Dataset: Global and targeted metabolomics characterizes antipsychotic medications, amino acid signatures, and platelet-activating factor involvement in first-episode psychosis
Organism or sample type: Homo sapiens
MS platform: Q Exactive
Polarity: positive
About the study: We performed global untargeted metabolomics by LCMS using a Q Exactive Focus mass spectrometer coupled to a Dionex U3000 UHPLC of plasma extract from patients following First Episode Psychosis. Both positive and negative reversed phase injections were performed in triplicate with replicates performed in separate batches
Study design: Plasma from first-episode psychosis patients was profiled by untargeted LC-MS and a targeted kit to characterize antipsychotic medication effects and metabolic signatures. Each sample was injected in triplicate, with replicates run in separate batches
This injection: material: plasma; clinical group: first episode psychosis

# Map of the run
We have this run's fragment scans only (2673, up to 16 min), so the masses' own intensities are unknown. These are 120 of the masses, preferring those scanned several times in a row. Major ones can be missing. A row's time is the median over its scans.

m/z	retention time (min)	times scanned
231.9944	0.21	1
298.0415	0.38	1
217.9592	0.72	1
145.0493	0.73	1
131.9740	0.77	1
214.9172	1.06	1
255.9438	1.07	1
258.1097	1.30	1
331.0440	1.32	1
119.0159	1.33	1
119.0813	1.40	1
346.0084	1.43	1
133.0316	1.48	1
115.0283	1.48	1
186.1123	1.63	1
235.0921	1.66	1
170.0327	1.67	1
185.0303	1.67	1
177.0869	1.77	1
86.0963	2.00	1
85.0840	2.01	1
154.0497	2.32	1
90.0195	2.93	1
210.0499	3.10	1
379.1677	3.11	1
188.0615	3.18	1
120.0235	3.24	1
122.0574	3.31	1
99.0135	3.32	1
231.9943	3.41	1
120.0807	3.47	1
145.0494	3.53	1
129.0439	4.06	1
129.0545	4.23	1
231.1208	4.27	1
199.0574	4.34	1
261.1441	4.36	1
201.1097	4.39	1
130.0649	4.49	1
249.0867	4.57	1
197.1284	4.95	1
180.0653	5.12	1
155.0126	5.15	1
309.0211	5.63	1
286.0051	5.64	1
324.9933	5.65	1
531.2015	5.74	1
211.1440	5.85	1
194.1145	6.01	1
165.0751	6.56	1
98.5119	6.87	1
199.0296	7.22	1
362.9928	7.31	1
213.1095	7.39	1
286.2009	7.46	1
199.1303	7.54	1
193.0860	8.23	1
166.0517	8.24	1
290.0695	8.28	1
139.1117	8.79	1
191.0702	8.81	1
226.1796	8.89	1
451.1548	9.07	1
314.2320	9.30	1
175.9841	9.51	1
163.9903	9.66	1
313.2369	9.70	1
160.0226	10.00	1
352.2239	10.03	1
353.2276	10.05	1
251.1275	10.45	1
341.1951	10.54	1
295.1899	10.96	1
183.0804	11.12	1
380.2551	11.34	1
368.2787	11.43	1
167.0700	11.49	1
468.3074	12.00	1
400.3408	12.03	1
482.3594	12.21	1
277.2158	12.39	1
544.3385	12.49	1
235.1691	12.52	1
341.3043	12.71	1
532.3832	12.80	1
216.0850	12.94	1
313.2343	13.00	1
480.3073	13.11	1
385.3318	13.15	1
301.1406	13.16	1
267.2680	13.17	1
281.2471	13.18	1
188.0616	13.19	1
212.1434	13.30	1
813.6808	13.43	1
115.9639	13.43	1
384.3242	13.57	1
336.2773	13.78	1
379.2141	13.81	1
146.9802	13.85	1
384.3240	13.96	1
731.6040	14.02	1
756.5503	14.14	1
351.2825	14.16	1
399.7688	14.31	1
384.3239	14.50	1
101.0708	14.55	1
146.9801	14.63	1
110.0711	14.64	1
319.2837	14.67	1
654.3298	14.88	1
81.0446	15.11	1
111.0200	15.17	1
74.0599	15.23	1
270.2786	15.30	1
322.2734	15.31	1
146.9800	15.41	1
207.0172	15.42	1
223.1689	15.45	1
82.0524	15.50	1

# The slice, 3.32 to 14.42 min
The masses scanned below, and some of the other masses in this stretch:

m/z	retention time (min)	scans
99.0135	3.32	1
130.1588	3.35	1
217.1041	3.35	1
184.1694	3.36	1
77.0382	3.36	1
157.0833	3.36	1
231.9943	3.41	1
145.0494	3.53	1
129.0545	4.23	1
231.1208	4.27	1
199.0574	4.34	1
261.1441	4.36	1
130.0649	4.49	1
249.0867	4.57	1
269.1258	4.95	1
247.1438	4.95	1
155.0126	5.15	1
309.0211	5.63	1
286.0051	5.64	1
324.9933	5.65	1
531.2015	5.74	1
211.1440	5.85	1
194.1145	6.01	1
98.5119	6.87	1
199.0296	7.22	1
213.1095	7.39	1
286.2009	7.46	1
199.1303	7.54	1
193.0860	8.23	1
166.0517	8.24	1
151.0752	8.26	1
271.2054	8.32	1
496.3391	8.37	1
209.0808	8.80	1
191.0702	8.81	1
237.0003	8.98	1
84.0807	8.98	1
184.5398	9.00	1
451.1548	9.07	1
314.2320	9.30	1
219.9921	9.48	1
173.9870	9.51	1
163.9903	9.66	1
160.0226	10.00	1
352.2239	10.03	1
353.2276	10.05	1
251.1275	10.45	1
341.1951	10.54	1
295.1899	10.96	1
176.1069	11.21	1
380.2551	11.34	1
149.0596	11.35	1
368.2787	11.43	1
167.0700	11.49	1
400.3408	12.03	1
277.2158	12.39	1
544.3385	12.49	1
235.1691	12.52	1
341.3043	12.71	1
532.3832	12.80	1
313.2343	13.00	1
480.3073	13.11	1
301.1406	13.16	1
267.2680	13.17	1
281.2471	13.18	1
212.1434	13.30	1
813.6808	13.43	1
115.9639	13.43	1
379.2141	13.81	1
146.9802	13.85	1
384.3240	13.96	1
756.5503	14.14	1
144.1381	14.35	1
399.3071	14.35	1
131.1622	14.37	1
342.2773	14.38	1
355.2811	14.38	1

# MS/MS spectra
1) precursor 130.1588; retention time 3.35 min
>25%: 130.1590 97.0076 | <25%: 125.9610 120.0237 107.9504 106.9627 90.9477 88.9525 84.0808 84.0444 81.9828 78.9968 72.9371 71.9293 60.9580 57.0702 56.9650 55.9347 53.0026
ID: Best ion formula, uncertain: C8H20N+. The call may need more than this one scan. Much of the strong signal is not assigned to this ion.

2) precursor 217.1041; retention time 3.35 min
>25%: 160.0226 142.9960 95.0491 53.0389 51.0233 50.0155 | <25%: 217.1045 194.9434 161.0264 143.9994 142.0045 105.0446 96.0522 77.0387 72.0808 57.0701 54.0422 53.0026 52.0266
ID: Best ion formula, uncertain: C8H18NaO5+. Another ion of the same compound would help confirm this.

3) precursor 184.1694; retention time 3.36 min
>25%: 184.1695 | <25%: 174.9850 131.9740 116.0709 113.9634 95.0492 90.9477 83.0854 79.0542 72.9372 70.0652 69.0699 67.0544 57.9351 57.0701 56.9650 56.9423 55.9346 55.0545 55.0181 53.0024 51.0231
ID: Ion C11H22NO+, likely [M+H]+ of C11H21NO; structure open.
Possible structures (probability):
  0.12 azacyclododecan-2-one, O=C1CCCCCCCCCCN1 as [M+H]+
  0.04 11-aminoundecanoicacid, NCCCCCCCCCCC(=O)O as [M+H-H2O]+
  0.84 none of these

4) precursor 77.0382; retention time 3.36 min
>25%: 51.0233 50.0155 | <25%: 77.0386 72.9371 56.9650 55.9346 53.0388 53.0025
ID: Best ion formula, uncertain: C6H5+.

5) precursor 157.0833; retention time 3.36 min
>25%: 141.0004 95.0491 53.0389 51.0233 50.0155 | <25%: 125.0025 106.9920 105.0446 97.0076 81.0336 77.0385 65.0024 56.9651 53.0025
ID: Best ion formula, uncertain: C6H14NaO3+. The call may need more than this one scan.

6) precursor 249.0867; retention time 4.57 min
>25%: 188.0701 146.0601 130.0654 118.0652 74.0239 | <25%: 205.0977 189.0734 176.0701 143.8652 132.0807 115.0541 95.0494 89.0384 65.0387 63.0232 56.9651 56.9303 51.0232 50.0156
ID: Assigned ions: 188.0701 C11H10NO2+, 146.0601 C9H8NO+. Ion C12H13N2O4+, likely [M+H]+ of C12H12N2O4; structure open.

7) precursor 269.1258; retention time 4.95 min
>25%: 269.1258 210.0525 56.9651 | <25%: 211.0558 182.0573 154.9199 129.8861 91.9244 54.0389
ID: The ion is C14H18N2NaO2+. Another ion of the same compound would help confirm this.

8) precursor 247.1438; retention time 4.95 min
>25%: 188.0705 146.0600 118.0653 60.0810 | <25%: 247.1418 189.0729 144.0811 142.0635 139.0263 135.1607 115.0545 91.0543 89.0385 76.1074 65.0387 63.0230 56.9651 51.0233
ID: Level 3: C14H18N2O2 | [M+H]+ | Hypaphorine or isomer | c1ccc2c(CC(C(=O)[O-])[N+](C)(C)C)c[nH]c2c1. Class: Organic acids and derivatives > Carboxylic acids and derivatives.

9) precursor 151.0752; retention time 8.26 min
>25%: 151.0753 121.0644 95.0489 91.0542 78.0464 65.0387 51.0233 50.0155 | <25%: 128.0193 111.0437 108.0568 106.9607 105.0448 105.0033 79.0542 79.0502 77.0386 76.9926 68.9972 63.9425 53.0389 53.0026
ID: The ion is C9H11O2+.

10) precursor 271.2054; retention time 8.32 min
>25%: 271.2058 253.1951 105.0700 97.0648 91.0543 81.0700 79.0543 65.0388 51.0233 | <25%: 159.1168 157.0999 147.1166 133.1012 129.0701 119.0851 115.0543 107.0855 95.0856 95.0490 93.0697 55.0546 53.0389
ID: Fragment formulas: 97.0648 C6H9O+, 51.0233 C4H3+. The ion is C19H27O+. Class: Steroids and steroid derivatives.
Possible structures for C19H26O [M+H]+ (probability):
  0.26 CC12CCC3C(C=CC4=CCCCC43C)C1CCC2=O
  0.74 none of these

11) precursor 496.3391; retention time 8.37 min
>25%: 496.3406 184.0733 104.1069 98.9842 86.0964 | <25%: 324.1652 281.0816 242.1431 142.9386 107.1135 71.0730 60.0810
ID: Assigned ions: 184.0733 C5H15NO4P+, 104.1069 C5H14NO+. Fragments are those of a lysophosphatidylcholine. Mass fits LPC 16:0, C24H50NO7P, as [M+H]+.

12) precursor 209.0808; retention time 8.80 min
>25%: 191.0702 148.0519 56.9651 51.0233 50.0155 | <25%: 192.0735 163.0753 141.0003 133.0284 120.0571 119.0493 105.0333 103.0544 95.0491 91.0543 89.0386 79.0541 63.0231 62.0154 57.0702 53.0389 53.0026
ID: Assigned ions: 191.0702 C11H11O3+, 95.0491 C6H7O+, 91.0543 C7H7+, 63.0231 C5H3+, 57.0702 C4H9+, 51.0233 C4H3+. The ion is C11H13O4+.

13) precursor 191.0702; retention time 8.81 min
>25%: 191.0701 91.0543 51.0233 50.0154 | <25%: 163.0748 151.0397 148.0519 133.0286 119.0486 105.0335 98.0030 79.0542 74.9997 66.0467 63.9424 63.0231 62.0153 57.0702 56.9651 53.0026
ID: Assigned product ions: 163.0748 C10H11O2+, 133.0286 C8H5O2+, 105.0335 C7H5O+, 91.0543 C7H7+, 53.0026 C3HO+, 51.0233 C4H3+. The ion is C11H11O3+.

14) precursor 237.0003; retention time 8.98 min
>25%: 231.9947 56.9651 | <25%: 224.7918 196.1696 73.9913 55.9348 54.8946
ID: Likely calcium adduct ion: CaC8H9N2O2S+.

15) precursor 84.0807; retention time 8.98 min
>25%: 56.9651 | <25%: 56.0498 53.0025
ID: Best ion formula, uncertain: C5H10N+. Much of the strong signal is not assigned to this ion.

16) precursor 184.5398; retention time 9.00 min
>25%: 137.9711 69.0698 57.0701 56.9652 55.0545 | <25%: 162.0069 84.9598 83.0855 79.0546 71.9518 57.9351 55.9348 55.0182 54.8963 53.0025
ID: Formula: undetermined. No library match.

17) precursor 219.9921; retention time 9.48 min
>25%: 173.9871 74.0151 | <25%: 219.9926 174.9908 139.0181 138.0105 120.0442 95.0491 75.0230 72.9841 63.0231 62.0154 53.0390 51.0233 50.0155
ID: Ion C8H8Cl2NO2+, likely [M+H]+ of C8H7Cl2NO2; structure open.
Possible structures for C8H7Cl2NO2 [M+H]+ (probability):
  0.21 2-(2,6-dichloroanilino)acetic acid, O=C(O)CNc1c(Cl)cccc1Cl
  0.10 2-(2,3-dichloroanilino)acetic acid, O=C(O)CNc1cccc(Cl)c1Cl
  0.69 none of these

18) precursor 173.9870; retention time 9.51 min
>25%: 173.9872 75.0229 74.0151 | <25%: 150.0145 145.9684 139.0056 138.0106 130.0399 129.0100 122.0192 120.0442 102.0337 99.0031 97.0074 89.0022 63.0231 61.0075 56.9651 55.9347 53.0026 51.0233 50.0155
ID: The ion is C7H6Cl2N+. Possibly formed in the source.

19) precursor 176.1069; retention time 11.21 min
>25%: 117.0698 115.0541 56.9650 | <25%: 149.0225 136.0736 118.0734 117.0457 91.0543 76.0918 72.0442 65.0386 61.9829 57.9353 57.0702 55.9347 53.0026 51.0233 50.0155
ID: Fragments: 117.0698 C9H9+, 115.0541 C9H7+. The ion is C11H14NO+.

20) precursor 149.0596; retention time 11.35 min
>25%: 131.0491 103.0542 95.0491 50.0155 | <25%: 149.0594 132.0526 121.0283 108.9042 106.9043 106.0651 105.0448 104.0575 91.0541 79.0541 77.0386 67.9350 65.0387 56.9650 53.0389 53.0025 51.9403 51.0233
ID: Fragment formulas: 131.0491 C9H7O+, 103.0542 C8H7+. Ion C9H9O2+, likely [M+H]+ of C9H8O2; structure open.
Possible structures for C9H8O2 [M+H]+ (probability):
  0.16 Cinnamic acid, O=C(O)C=Cc1ccccc1
  0.84 none of these

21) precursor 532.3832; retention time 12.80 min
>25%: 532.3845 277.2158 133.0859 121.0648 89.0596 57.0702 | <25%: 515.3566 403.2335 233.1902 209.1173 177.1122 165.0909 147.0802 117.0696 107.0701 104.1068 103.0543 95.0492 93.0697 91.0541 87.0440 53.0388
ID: The ion is C28H54NO8+. Class: Benzene and substituted derivatives.

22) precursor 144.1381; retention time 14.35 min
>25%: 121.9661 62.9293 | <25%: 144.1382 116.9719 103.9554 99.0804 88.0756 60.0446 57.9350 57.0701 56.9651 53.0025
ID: The ion is C8H18NO+. A better scan would help confirm this. Much of the strong signal is not assigned to this ion.

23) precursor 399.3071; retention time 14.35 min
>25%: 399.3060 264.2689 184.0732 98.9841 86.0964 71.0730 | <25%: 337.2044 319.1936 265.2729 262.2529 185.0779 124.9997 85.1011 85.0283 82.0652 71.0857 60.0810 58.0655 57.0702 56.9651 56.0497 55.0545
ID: Low-mass fragments fit 86.0964 C5H12N+, 60.0810 C3H10N+, 57.0702 C4H9+, 56.0497 C3H6N+, 55.0545 C4H7+. Formula: undetermined. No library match.

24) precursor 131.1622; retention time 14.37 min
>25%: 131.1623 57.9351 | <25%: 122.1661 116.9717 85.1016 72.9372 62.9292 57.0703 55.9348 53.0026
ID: Likely inorganic or metal-containing ion. A better scan would help confirm this.

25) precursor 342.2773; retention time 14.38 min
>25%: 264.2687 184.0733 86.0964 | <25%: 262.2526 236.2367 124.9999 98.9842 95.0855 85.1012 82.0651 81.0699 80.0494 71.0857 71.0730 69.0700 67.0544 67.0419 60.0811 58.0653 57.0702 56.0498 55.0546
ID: Low-mass fragments fit 86.0964 C5H12N+, 82.0651 C5H8N+, 60.0811 C3H10N+, 57.0702 C4H9+, 56.0498 C3H6N+. Formula: undetermined. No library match.

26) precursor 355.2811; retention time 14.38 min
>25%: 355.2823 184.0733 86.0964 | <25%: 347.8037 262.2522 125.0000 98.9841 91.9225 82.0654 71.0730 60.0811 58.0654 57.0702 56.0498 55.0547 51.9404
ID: Low-mass fragments fit 86.0964 C5H12N+, 60.0811 C3H10N+, 57.0702 C4H9+, 56.0498 C3H6N+, 55.0547 C4H7+. Formula: undetermined. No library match.

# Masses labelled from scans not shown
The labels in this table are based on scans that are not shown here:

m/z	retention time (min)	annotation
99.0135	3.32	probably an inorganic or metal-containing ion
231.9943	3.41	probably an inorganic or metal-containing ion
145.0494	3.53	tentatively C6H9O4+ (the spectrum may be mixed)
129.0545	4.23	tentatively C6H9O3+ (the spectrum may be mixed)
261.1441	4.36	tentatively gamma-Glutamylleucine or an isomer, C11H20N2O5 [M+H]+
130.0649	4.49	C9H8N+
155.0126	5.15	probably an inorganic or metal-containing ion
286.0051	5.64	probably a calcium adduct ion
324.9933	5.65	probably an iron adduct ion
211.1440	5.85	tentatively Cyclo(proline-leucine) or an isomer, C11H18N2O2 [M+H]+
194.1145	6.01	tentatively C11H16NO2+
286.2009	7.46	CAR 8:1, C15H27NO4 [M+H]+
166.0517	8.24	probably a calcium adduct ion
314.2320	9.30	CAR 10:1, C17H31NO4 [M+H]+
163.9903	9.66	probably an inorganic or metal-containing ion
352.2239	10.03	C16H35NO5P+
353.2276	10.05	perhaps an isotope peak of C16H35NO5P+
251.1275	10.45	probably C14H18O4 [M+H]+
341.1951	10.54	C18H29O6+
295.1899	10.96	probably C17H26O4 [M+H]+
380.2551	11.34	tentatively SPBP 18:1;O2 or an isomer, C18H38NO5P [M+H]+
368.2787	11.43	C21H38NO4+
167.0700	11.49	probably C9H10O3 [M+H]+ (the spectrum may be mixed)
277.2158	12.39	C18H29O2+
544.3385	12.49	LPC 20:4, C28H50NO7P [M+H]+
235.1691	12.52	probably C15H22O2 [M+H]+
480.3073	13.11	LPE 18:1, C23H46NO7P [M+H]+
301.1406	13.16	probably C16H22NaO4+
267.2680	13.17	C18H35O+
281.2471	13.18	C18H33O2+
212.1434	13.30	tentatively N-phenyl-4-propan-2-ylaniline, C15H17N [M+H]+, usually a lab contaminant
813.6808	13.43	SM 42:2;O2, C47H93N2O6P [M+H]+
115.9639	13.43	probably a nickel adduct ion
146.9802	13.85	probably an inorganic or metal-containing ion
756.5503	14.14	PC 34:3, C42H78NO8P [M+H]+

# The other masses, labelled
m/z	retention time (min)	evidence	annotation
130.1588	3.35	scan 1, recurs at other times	tentatively C8H20N+ (the spectrum may be mixed) (perhaps background, or a peak's tail)
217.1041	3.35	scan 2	tentatively C8H18NaO5+
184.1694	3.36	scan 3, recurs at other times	probably C11H21NO [M+H]+ (perhaps background, or a peak's tail)
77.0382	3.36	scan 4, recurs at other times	tentatively C6H5+ (perhaps background, or a peak's tail)
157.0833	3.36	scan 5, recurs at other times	tentatively C6H14NaO3+ (perhaps background, or a peak's tail)
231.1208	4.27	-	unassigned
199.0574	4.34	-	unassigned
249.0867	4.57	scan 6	probably C12H12N2O4 [M+H]+
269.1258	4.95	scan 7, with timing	probably [M+Na]+ of the molecule that gives 247.1438 (tentatively Hypaphorine or an isomer)
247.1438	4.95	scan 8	tentatively Hypaphorine or an isomer, C14H18N2O2 [M+H]+
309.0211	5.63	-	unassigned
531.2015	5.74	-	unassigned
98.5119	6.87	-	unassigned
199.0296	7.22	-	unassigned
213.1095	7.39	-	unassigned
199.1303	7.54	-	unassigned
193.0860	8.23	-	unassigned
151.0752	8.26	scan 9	C9H11O2+
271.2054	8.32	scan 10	C19H27O+
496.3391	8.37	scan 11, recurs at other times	LPC 16:0, C24H50NO7P [M+H]+ (perhaps background, or a peak's tail)
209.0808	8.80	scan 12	C11H13O4+
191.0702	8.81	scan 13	C11H11O3+
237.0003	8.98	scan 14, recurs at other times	probably a calcium adduct ion (perhaps background, or a peak's tail)
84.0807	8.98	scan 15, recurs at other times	tentatively C5H10N+ (the spectrum may be mixed) (perhaps background, or a peak's tail)
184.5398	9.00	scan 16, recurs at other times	unassigned (perhaps background, or a peak's tail)
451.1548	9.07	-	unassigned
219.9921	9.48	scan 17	probably C8H7Cl2NO2 [M+H]+
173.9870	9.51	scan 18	probably C7H6Cl2N+
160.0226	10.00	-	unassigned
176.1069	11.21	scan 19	C11H14NO+
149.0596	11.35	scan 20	probably C9H8O2 [M+H]+
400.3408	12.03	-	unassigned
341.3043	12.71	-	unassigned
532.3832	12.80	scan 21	C28H54NO8+
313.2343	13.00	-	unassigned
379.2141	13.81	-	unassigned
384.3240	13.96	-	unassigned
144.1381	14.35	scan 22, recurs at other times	probably C8H18NO+ (the spectrum may be mixed) (perhaps background, or a peak's tail)
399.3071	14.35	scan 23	unassigned
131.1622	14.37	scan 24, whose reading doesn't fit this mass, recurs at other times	unassigned (perhaps background, or a peak's tail)
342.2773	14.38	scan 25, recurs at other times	unassigned (perhaps background, or a peak's tail)
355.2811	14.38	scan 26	unassigned

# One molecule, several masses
- At 4.95 min, 2 masses probably come from one molecule, tentatively Hypaphorine or an isomer (C14H18N2O2): 247.1438 [M+H]+ and 269.1258 [M+Na]+.